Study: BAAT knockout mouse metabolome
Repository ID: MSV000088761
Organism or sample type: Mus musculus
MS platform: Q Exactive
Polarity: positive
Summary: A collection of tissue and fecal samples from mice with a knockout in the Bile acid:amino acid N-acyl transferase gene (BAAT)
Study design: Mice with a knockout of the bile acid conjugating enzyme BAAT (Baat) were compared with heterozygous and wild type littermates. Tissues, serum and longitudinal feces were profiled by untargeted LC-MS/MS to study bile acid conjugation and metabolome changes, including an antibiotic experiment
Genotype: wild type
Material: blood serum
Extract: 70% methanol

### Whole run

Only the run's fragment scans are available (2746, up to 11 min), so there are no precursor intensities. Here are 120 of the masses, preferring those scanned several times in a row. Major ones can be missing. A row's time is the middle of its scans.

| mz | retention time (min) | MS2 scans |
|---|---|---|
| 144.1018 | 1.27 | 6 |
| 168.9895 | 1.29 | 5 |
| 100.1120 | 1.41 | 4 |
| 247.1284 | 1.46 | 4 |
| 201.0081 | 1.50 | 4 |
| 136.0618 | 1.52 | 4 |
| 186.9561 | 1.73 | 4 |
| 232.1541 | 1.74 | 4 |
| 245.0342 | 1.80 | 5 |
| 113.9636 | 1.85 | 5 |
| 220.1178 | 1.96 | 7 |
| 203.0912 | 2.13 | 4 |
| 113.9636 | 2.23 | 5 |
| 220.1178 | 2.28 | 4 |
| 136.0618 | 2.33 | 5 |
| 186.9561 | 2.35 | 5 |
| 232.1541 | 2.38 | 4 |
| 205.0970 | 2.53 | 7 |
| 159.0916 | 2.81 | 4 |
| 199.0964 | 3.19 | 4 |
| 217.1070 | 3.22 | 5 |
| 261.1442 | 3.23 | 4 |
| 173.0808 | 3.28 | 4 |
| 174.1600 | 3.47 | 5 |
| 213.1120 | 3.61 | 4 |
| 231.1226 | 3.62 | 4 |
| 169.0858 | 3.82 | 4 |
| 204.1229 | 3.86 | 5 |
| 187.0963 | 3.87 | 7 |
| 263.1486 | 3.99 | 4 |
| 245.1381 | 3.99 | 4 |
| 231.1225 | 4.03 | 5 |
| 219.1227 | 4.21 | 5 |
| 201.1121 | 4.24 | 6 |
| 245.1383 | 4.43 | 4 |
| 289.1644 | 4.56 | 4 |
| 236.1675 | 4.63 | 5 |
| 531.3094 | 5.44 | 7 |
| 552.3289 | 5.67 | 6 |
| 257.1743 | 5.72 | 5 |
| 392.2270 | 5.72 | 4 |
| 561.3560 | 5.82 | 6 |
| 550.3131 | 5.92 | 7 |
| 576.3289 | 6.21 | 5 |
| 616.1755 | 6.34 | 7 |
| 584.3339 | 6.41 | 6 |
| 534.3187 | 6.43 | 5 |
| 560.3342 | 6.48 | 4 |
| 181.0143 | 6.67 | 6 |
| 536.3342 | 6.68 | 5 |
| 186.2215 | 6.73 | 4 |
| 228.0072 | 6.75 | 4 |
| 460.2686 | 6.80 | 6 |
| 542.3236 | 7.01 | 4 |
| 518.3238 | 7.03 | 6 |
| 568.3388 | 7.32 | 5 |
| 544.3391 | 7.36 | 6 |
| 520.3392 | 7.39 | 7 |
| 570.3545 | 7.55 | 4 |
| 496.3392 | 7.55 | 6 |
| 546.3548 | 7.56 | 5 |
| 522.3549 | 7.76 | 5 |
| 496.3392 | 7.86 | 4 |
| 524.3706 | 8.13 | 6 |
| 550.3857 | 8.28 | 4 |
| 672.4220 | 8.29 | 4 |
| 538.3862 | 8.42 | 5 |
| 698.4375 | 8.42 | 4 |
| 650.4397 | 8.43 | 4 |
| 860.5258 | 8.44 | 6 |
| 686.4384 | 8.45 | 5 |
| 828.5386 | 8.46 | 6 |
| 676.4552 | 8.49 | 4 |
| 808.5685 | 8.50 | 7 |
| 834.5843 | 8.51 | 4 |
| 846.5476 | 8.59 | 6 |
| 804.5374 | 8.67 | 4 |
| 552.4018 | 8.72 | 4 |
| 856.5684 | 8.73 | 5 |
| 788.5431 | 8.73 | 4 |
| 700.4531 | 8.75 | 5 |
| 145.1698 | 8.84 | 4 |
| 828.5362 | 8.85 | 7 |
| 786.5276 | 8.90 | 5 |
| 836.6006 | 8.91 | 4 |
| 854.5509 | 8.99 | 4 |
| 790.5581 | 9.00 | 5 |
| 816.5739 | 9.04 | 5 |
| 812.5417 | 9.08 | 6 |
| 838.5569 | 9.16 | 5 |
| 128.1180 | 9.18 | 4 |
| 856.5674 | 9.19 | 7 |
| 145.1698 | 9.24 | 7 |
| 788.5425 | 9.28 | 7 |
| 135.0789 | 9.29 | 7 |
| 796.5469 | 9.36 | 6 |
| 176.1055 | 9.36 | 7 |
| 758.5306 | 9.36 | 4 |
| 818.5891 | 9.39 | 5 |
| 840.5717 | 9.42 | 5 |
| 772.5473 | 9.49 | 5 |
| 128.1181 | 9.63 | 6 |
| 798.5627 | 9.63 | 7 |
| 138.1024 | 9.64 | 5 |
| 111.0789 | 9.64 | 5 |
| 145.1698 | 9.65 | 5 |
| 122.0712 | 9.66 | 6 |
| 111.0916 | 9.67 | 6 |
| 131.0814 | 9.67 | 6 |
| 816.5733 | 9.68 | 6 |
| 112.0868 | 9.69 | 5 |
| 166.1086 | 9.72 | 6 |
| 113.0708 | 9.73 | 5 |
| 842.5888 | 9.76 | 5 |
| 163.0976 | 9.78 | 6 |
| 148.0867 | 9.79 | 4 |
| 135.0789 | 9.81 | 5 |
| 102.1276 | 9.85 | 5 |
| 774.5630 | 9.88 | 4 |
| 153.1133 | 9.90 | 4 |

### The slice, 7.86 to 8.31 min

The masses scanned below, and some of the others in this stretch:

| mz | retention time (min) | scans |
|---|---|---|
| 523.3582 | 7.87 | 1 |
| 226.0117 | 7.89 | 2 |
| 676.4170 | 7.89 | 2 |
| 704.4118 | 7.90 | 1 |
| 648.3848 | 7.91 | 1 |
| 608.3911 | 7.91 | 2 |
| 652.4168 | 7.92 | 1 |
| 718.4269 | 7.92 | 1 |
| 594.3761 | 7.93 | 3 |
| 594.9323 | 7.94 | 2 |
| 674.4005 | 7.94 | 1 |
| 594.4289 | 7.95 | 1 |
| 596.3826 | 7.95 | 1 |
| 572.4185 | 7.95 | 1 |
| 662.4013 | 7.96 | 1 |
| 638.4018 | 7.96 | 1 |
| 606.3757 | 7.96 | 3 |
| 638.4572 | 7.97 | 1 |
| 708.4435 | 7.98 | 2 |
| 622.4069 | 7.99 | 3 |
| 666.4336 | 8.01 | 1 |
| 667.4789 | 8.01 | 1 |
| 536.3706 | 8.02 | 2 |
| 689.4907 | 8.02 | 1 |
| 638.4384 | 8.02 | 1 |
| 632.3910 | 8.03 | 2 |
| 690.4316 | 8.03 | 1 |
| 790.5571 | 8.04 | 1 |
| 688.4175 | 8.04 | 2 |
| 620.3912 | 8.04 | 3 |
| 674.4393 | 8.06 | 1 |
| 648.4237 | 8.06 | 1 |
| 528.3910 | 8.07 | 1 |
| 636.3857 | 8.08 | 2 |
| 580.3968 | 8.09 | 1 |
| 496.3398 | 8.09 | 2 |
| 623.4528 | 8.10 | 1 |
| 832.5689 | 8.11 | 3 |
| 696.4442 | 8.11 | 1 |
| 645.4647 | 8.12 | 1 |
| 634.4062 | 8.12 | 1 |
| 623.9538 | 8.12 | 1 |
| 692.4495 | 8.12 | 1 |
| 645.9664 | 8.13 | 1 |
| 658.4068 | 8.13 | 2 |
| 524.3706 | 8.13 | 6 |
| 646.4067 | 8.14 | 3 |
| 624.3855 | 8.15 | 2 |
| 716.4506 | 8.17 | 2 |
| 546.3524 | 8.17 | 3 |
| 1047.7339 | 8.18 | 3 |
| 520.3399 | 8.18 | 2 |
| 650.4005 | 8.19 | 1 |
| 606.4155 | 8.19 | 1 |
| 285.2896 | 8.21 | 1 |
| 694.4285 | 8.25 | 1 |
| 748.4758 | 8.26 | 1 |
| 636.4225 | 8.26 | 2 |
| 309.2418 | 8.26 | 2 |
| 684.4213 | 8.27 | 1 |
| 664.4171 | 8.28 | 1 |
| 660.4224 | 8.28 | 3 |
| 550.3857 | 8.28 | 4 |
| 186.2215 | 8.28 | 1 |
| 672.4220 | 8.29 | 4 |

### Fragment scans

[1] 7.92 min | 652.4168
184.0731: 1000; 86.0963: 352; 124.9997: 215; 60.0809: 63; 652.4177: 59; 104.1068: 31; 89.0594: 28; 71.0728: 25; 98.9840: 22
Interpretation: Composition C32H63NO10P+; not identified further.
Peaks: m/z 60.0809 C3H10N+ | m/z 86.0963 C5H12N+ | m/z 124.9997 C2H6O4P+ | m/z 184.0731 C5H15NO4P+ | m/z 652.4177 C32H63NO10P+ precursor

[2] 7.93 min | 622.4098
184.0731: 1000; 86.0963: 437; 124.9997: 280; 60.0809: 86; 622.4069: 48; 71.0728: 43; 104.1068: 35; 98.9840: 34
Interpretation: C31H61NO9P+; most likely C31H61NO9P as [M]+. No structure assigned. Class: Glycerophospholipids.
Peaks: m/z 60.0809 C3H10N+ | m/z 86.0963 C5H12N+ | m/z 124.9997 C2H6O4P+ | m/z 184.0731 C5H15NO4P+ | m/z 622.4069 C31H61NO9P+ precursor

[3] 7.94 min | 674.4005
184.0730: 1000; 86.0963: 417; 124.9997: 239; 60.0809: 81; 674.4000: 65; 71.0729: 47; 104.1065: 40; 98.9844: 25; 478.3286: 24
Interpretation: Composition C32H62NNaO10P+; not identified further. Class: Glycerophospholipids. This ion alone may not settle the call.
Peaks: m/z 60.0809 C3H10N+ | m/z 86.0963 C5H12N+ | m/z 674.4000 C32H62NNaO10P+ precursor

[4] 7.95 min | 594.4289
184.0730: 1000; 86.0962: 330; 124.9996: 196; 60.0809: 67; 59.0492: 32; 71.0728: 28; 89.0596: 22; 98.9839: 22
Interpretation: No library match. Formula: undetermined. Low-mass fragments fit 86.0962 C5H12N+, 60.0809 C3H10N+.

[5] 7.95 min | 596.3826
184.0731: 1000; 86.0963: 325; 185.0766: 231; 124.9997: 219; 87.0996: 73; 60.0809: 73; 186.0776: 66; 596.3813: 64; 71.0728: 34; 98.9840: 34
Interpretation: Probably PC 21:1;O, C29H57NO9P, as [M]+. What was isolated is the M+2 isotope of that ion.

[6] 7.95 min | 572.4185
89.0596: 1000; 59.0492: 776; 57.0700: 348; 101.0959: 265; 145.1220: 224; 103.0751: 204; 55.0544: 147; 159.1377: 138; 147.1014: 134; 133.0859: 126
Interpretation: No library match. Formula: undetermined. Low-mass fragments fit 159.1377 C9H19O2+, 147.1014 C7H15O3+, 145.1220 C8H17O2+, 133.0859 C6H13O3+, 103.0751 C5H11O2+, 101.0959 C6H13O+, 89.0596 C4H9O2+, 59.0492 C3H7O+, 57.0700 C4H9+, 55.0544 C4H7+. Possible markers: 89.0596 (polyethylene glycol unit).

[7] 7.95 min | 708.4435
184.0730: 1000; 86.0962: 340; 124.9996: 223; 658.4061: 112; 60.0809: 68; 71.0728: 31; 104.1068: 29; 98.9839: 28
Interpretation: Best ion formula, uncertain: C35H67NO11P+.
Peaks: m/z 60.0809 C3H10N+ | m/z 86.0962 C5H12N+ | m/z 124.9996 C2H6O4P+ | m/z 184.0730 C5H15NO4P+ | m/z 658.4061 C34H61NO9P+

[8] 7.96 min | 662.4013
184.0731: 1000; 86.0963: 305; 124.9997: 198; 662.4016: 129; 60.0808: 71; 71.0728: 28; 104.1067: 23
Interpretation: Best ion formula, uncertain: C33H61NO10P+.
Peaks: m/z 60.0808 C3H10N+ | m/z 86.0963 C5H12N+ | m/z 124.9997 C2H6O4P+ | m/z 184.0731 C5H15NO4P+ | m/z 662.4016 C33H61NO10P+ precursor

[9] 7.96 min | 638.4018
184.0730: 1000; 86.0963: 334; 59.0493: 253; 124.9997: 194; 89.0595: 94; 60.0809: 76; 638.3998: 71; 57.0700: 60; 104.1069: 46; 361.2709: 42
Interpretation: A weak lead: PC 23:1;O2, C31H60NO10P, [M+H]+.
Peaks: m/z 57.0700 C4H9+ | m/z 59.0493 C3H7O+ | m/z 60.0809 C3H10N+ | m/z 86.0963 C5H12N+ | m/z 89.0595 C4H9O2+ | m/z 104.1069 C5H14NO+ | m/z 124.9997 C2H6O4P+ | m/z 184.0730 C5H15NO4P+ | m/z 638.3998 C31H61NO10P+ precursor

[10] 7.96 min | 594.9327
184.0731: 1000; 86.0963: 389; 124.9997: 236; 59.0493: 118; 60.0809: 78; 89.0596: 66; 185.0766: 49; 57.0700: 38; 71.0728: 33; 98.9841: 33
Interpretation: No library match. Formula: undetermined. Low-mass fragments fit 89.0596 C4H9O2+, 86.0963 C5H12N+, 60.0809 C3H10N+, 59.0493 C3H7O+.

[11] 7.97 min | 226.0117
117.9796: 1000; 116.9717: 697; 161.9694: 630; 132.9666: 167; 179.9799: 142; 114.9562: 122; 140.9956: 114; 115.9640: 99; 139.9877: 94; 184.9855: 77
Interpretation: Likely inorganic or metal-containing ion.

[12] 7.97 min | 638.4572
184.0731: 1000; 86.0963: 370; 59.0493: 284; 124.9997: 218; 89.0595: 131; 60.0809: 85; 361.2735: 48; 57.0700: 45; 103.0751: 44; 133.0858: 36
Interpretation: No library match. Formula: undetermined. Low-mass fragments fit 89.0595 C4H9O2+, 86.0963 C5H12N+, 60.0809 C3H10N+, 59.0493 C3H7O+.

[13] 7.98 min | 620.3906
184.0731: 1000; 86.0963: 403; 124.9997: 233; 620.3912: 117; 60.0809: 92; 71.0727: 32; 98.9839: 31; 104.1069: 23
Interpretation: Appears at about the same time as scan 9, and together they fit one molecule, C31H60NO10P, as [M+H]+ there and [M+H-H2O]+ here. The ion is then C31H59NO9P+.
Peaks: m/z 60.0809 C3H10N+ | m/z 86.0963 C5H12N+ | m/z 124.9997 C2H6O4P+ | m/z 184.0731 C5H15NO4P+ | m/z 620.3912 C31H59NO9P+ precursor

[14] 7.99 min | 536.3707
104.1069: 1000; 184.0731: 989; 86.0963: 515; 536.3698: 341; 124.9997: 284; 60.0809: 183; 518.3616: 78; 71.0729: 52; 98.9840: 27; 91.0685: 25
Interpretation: Level 3: LPC 19:1 | C27H54NO7P | [M+H]+.
Peaks: m/z 60.0809 C3H10N+ | m/z 86.0963 C5H12N+ | m/z 104.1069 C5H14NO+ | m/z 124.9997 C2H6O4P+ | m/z 184.0731 C5H15NO4P+ | m/z 518.3616 C27H53NO6P+ | m/z 536.3698 C27H55NO7P+ precursor

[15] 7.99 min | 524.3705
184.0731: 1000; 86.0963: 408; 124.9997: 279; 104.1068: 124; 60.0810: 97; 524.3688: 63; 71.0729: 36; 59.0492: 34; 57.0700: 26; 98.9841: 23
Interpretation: lysophosphatidylcholine; LPC 18:0; C26H54NO7P; [M+H]+.
Peaks: m/z 60.0810 C3H10N+ | m/z 86.0963 C5H12N+ | m/z 104.1068 C5H14NO+ | m/z 124.9997 C2H6O4P+ | m/z 184.0731 C5H15NO4P+ | m/z 524.3688 C26H55NO7P+ precursor

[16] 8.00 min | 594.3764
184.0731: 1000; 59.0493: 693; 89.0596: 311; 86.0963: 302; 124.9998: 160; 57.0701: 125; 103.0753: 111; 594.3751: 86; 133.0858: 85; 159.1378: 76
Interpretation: Probably PC 21:1;O, C29H56NO9P, as [M+H]+.
Peaks: m/z 57.0701 C4H9+ | m/z 59.0493 C3H7O+ | m/z 86.0963 C5H12N+ | m/z 89.0596 C4H9O2+ | m/z 103.0753 C5H11O2+ | m/z 124.9998 C2H6O4P+ | m/z 133.0858 C6H13O3+ | m/z 159.1378 C9H19O2+ | m/z 184.0731 C5H15NO4P+ | m/z 594.3751 C29H57NO9P+ precursor

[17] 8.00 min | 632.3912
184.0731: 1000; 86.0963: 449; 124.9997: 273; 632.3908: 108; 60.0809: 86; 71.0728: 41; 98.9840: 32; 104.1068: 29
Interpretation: Composition C32H59NO9P+; not identified further. Class: Glycerophospholipids.
Peaks: m/z 60.0809 C3H10N+ | m/z 86.0963 C5H12N+ | m/z 124.9997 C2H6O4P+ | m/z 184.0731 C5H15NO4P+ | m/z 632.3908 C32H59NO9P+ precursor
Ranked candidates for C32H59NO9P [M+H]+: CCCCCCCCCCCCCCCC(=O)OCC(COP(=O)(O)OCC[N+](C)(C)C)OC(=O)CCCc1ccco1: 0.21 | none of these: 0.79

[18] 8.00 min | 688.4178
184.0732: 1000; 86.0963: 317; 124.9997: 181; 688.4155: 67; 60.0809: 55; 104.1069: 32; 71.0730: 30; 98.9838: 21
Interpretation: Composition C33H64NNaO10P+; not identified further. Class: Glycerophospholipids. This ion alone may not settle the call.
Peaks: m/z 60.0809 C3H10N+ | m/z 86.0963 C5H12N+ | m/z 688.4155 C33H64NNaO10P+ precursor

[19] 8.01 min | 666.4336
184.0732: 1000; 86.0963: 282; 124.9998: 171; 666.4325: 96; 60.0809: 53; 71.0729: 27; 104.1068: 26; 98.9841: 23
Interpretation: A weak lead: PC 25:1;O2, C33H64NO10P, [M+H]+.
Peaks: m/z 60.0809 C3H10N+ | m/z 86.0963 C5H12N+ | m/z 124.9998 C2H6O4P+ | m/z 184.0732 C5H15NO4P+ | m/z 666.4325 C33H65NO10P+ precursor

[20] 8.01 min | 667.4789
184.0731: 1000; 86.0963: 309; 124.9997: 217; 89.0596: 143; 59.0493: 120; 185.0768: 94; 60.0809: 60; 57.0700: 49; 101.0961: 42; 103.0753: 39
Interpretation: C37H68N2O6P+; most likely C37H67N2O6P as [M+H]+. No structure assigned.
Peaks: m/z 57.0700 C4H9+ | m/z 59.0493 C3H7O+ | m/z 60.0809 C3H10N+ | m/z 86.0963 C5H12N+ | m/z 101.0961 C6H13O+ | m/z 124.9997 C2H6O4P+ | m/z 184.0731 C5H15NO4P+

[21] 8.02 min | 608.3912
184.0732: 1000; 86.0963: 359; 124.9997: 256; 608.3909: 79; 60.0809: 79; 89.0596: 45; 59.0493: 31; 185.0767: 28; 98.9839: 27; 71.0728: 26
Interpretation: A weak lead: PC 22:1;O, C30H58NO9P, [M+H]+.
Peaks: m/z 60.0809 C3H10N+ | m/z 86.0963 C5H12N+ | m/z 89.0596 C4H9O2+ | m/z 124.9997 C2H6O4P+ | m/z 184.0732 C5H15NO4P+ | m/z 608.3909 C30H59NO9P+ precursor

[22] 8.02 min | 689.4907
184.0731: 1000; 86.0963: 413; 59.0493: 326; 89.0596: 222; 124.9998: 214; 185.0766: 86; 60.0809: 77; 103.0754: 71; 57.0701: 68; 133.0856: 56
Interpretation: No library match. Formula: undetermined. Low-mass fragments fit 133.0856 C6H13O3+, 103.0754 C5H11O2+, 89.0596 C4H9O2+, 86.0963 C5H12N+, 60.0809 C3H10N+, 59.0493 C3H7O+, 57.0701 C4H9+. Possible markers: 89.0596 (polyethylene glycol unit).

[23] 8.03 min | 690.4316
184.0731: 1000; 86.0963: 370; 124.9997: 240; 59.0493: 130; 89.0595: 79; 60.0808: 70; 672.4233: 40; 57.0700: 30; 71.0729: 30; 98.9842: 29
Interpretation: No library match. Candidate ion formulas, none certain: C35H65NO10P+ 0.53. Top candidate: [M+H]+ of C35H64NO10P. Under C35H65NO10P+: assigned product ions: 184.0731 C5H15NO4P+, 124.9997 C2H6O4P+, 86.0963 C5H12N+, 60.0808 C3H10N+, 59.0493 C3H7O+.

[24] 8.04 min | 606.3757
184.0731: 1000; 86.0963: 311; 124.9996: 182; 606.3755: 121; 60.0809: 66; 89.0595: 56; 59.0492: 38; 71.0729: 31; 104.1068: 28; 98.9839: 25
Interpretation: A weak lead: PC 22:2;O, C30H56NO9P, [M+H]+.
Peaks: m/z 60.0809 C3H10N+ | m/z 86.0963 C5H12N+ | m/z 89.0595 C4H9O2+ | m/z 124.9996 C2H6O4P+ | m/z 184.0731 C5H15NO4P+ | m/z 606.3755 C30H57NO9P+ precursor

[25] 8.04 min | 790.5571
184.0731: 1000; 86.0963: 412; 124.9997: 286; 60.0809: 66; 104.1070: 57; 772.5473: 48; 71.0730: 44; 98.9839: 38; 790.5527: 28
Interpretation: A weak lead: PC 34:2;O2, C42H80NO10P, [M+H]+.
Peaks: m/z 60.0809 C3H10N+ | m/z 86.0963 C5H12N+ | m/z 104.1070 C5H14NO+ | m/z 124.9997 C2H6O4P+ | m/z 184.0731 C5H15NO4P+ | m/z 772.5473 C42H79NO9P+ | m/z 790.5527 C42H81NO10P+ precursor

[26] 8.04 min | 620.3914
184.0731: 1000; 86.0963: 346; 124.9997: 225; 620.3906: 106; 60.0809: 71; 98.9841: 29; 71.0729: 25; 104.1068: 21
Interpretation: Elutes with scan 9, and together they fit one molecule, C31H60NO10P, as [M+H]+ there and [M+H-H2O]+ here. So this ion is probably C31H59NO9P+.
Peaks: m/z 60.0809 C3H10N+ | m/z 86.0963 C5H12N+ | m/z 124.9997 C2H6O4P+ | m/z 184.0731 C5H15NO4P+ | m/z 620.3906 C31H59NO9P+ precursor

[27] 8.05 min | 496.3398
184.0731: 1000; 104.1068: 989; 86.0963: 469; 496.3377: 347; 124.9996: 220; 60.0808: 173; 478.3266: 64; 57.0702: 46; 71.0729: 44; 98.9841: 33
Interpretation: LPC 16:0, C24H50NO7P, [M+H]+; lysophosphatidylcholine by its class-specific fragments. Branching and the place of the chain on the backbone are not determined.
Peaks: m/z 57.0702 C4H9+ | m/z 60.0808 C3H10N+ | m/z 86.0963 C5H12N+ | m/z 104.1068 C5H14NO+ | m/z 124.9996 C2H6O4P+ | m/z 184.0731 C5H15NO4P+ | m/z 496.3377 C24H51NO7P+ precursor

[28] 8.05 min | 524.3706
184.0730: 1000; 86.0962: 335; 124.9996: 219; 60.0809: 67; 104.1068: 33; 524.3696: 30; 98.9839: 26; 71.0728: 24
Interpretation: Fragments are those of a lysophosphatidylcholine. Mass fits LPC 18:0, C26H54NO7P, as [M+H]+.
Peaks: m/z 60.0809 C3H10N+ | m/z 86.0962 C5H12N+ | m/z 124.9996 C2H6O4P+ | m/z 184.0730 C5H15NO4P+ | m/z 524.3696 C26H55NO7P+ precursor

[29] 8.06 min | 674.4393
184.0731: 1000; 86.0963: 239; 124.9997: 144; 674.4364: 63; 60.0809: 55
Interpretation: Best ion formula, uncertain: C35H65NO9P+. Class: Glycerophospholipids.
Peaks: m/z 60.0809 C3H10N+ | m/z 86.0963 C5H12N+ | m/z 124.9997 C2H6O4P+ | m/z 184.0731 C5H15NO4P+ | m/z 674.4364 C35H65NO9P+ precursor

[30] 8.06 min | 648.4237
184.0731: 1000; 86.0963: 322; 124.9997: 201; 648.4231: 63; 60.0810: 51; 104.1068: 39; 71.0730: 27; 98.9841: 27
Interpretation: Appears at about the same time as scan 19, and the two masses fit one molecule, C33H64NO10P, as [M+H]+ there and [M+H-H2O]+ here. So this ion is probably C33H63NO9P+.
Peaks: m/z 60.0810 C3H10N+ | m/z 86.0963 C5H12N+ | m/z 124.9997 C2H6O4P+ | m/z 184.0731 C5H15NO4P+ | m/z 648.4231 C33H63NO9P+ precursor

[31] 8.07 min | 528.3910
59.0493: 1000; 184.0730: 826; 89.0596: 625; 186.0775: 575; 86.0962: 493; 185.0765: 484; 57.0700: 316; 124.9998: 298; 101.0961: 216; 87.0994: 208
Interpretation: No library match. Formula: undetermined. Low-mass fragments fit 101.0961 C6H13O+, 89.0596 C4H9O2+, 86.0962 C5H12N+, 59.0493 C3H7O+, 57.0700 C4H9+. Possible markers: 89.0596 (polyethylene glycol unit).

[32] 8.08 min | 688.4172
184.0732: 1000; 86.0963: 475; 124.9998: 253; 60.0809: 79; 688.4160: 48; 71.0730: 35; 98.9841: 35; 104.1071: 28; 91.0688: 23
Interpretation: Appears at about the same time as scan 19, and the two masses fit one molecule, C33H64NO10P, as [M+H]+ there and [M+Na]+ here. The ion is then C33H64NNaO10P+.
Peaks: m/z 60.0809 C3H10N+ | m/z 86.0963 C5H12N+ | m/z 688.4160 C33H64NNaO10P+ precursor

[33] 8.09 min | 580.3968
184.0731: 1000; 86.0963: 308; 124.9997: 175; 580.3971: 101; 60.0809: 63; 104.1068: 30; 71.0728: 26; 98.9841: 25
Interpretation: Composition C29H59NO8P+; not identified further.
Peaks: m/z 60.0809 C3H10N+ | m/z 86.0963 C5H12N+ | m/z 124.9997 C2H6O4P+ | m/z 184.0731 C5H15NO4P+ | m/z 580.3971 C29H59NO8P+ precursor

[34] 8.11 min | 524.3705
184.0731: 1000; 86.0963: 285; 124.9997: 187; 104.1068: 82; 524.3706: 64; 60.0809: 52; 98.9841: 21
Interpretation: [M+H]+ of LPC 18:0, C26H54NO7P (rule-based lipid annotation).
Peaks: m/z 60.0809 C3H10N+ | m/z 86.0963 C5H12N+ | m/z 104.1068 C5H14NO+ | m/z 124.9997 C2H6O4P+ | m/z 184.0731 C5H15NO4P+ | m/z 524.3706 C26H55NO7P+ precursor

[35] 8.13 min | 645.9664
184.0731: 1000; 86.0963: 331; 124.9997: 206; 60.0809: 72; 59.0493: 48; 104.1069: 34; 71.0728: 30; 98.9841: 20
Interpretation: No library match. Formula: undetermined. Low-mass fragments fit 86.0963 C5H12N+, 60.0809 C3H10N+.

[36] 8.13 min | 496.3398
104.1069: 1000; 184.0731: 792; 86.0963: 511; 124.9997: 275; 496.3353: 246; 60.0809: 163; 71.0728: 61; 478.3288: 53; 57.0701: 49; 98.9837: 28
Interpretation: LPC 16:0, C24H50NO7P, [M+H]+; lysophosphatidylcholine by its class-specific fragments. The spectrum gives chain length, not branching or attachment site.
Peaks: m/z 57.0701 C4H9+ | m/z 60.0809 C3H10N+ | m/z 86.0963 C5H12N+ | m/z 104.1069 C5H14NO+ | m/z 124.9997 C2H6O4P+ | m/z 184.0731 C5H15NO4P+ | m/z 478.3288 C24H49NO6P+ | m/z 496.3353 C24H51NO7P+ precursor

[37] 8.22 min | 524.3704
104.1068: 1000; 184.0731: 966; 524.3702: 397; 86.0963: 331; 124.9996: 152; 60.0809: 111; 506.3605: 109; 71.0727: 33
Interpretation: LPC 18:0, C26H54NO7P, [M+H]+; lysophosphatidylcholine by its class-specific fragments.
Peaks: m/z 60.0809 C3H10N+ | m/z 86.0963 C5H12N+ | m/z 104.1068 C5H14NO+ | m/z 124.9996 C2H6O4P+ | m/z 184.0731 C5H15NO4P+ | m/z 506.3605 C26H53NO6P+ | m/z 524.3702 C26H55NO7P+ precursor

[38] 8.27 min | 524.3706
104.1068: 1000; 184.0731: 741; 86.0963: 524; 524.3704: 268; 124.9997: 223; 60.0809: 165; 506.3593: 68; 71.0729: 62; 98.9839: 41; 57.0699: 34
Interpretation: Level 3: LPC 18:0 | C26H54NO7P | [M+H]+. Branching and the place of the chain on the backbone are not determined.
Peaks: m/z 60.0809 C3H10N+ | m/z 86.0963 C5H12N+ | m/z 98.9839 H4O4P+ | m/z 104.1068 C5H14NO+ | m/z 124.9997 C2H6O4P+ | m/z 184.0731 C5H15NO4P+ | m/z 506.3593 C26H53NO6P+ | m/z 524.3704 C26H55NO7P+ precursor

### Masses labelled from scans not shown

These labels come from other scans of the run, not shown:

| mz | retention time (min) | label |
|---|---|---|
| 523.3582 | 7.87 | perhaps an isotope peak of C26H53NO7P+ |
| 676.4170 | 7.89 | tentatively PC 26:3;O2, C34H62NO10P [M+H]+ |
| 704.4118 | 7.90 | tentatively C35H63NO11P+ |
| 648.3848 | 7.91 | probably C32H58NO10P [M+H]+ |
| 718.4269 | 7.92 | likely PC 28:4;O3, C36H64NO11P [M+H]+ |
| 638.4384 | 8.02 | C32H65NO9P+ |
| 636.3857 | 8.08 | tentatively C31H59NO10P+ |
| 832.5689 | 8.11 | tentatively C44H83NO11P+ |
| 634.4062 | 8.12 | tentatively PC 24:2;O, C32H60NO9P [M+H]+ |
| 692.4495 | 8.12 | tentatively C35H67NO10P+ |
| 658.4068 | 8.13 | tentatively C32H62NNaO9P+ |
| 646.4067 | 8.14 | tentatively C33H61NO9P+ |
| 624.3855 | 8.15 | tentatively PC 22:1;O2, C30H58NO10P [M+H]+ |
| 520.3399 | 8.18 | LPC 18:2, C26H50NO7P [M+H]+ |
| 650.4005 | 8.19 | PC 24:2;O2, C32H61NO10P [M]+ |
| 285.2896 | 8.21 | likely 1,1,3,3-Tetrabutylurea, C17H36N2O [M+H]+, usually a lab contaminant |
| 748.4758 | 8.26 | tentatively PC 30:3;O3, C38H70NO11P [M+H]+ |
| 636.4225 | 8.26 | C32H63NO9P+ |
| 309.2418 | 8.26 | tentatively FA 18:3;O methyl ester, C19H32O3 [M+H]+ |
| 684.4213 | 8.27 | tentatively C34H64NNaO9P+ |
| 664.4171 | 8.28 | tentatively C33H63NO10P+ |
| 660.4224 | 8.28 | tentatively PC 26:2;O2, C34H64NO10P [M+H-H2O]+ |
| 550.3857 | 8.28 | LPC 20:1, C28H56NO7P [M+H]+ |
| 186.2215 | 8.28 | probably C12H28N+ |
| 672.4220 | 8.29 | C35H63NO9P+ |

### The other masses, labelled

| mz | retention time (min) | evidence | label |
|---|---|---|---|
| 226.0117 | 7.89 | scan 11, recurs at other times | probably an inorganic or metal-containing ion (perhaps background, or a peak's tail) |
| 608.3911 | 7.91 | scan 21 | tentatively PC 22:1;O, C30H58NO9P [M+H]+ |
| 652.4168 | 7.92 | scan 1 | C32H63NO10P+ |
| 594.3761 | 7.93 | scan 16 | likely PC 21:1;O, C29H56NO9P [M+H]+ |
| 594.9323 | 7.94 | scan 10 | unassigned |
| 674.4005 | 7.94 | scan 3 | probably C32H62NNaO10P+ |
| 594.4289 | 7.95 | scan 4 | unassigned |
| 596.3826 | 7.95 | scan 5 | perhaps an isotope peak of C29H57NO9P+ |
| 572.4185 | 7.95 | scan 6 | unassigned |
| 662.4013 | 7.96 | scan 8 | tentatively C33H61NO10P+ |
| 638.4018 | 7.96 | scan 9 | tentatively PC 23:1;O2, C31H60NO10P [M+H]+ |
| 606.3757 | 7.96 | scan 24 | tentatively PC 22:2;O, C30H56NO9P [M+H]+ |
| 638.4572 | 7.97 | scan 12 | unassigned |
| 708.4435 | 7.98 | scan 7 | tentatively C35H67NO11P+ |
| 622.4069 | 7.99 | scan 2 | probably C31H61NO9P [M]+ |
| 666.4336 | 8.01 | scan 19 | tentatively PC 25:1;O2, C33H64NO10P [M+H]+ |
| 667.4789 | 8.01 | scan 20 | probably C37H67N2O6P [M+H]+ |
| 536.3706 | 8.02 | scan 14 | LPC 19:1, C27H54NO7P [M+H]+ |
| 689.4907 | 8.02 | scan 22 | unassigned |
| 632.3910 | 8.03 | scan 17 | C32H59NO9P+ |
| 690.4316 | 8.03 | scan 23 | unassigned |
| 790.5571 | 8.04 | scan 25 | tentatively PC 34:2;O2, C42H80NO10P [M+H]+ |
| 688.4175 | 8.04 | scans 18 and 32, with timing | probably [M+Na]+ of the molecule that gives 666.4336 (tentatively PC 25:1;O2) |
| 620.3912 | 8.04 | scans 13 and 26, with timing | probably [M+H-H2O]+ of the molecule that gives 638.4018 (tentatively PC 23:1;O2) |
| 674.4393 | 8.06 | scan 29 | tentatively C35H65NO9P+ |
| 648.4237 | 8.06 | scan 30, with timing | probably [M+H-H2O]+ of the molecule that gives 666.4336 (tentatively PC 25:1;O2) |
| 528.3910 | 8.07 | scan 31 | unassigned |
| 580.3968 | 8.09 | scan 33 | C29H59NO8P+ |
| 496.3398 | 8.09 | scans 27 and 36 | LPC 16:0, C24H50NO7P [M+H]+ |
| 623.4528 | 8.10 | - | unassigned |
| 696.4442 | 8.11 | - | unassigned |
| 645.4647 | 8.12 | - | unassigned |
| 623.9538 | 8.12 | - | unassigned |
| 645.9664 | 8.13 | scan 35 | unassigned |
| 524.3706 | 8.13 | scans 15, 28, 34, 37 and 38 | LPC 18:0, C26H54NO7P [M+H]+ |
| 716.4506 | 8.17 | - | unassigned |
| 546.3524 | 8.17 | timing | probably [M+Na]+ of the molecule that gives 524.3706 (LPC 18:0) |
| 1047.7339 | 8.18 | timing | probably [2M+H]+ of the molecule that gives 524.3706 (LPC 18:0) |
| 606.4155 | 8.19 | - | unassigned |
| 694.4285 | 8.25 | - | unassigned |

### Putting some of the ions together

- At 7.96 min, 2 masses probably come from one molecule, tentatively PC 23:1;O2 (C31H60NO10P): 638.4018 [M+H]+ and 620.3912 [M+H-H2O]+.
- At 8.01 min, 3 masses probably come from one molecule, tentatively PC 25:1;O2 (C33H64NO10P): 666.4336 [M+H]+, 688.4175 [M+Na]+ and 648.4237 [M+H-H2O]+.
- At 8.13 min, 3 masses probably come from one molecule, LPC 18:0 (C26H54NO7P): 524.3706 [M+H]+, 546.3524 [M+Na]+ and 1047.7339 [2M+H]+.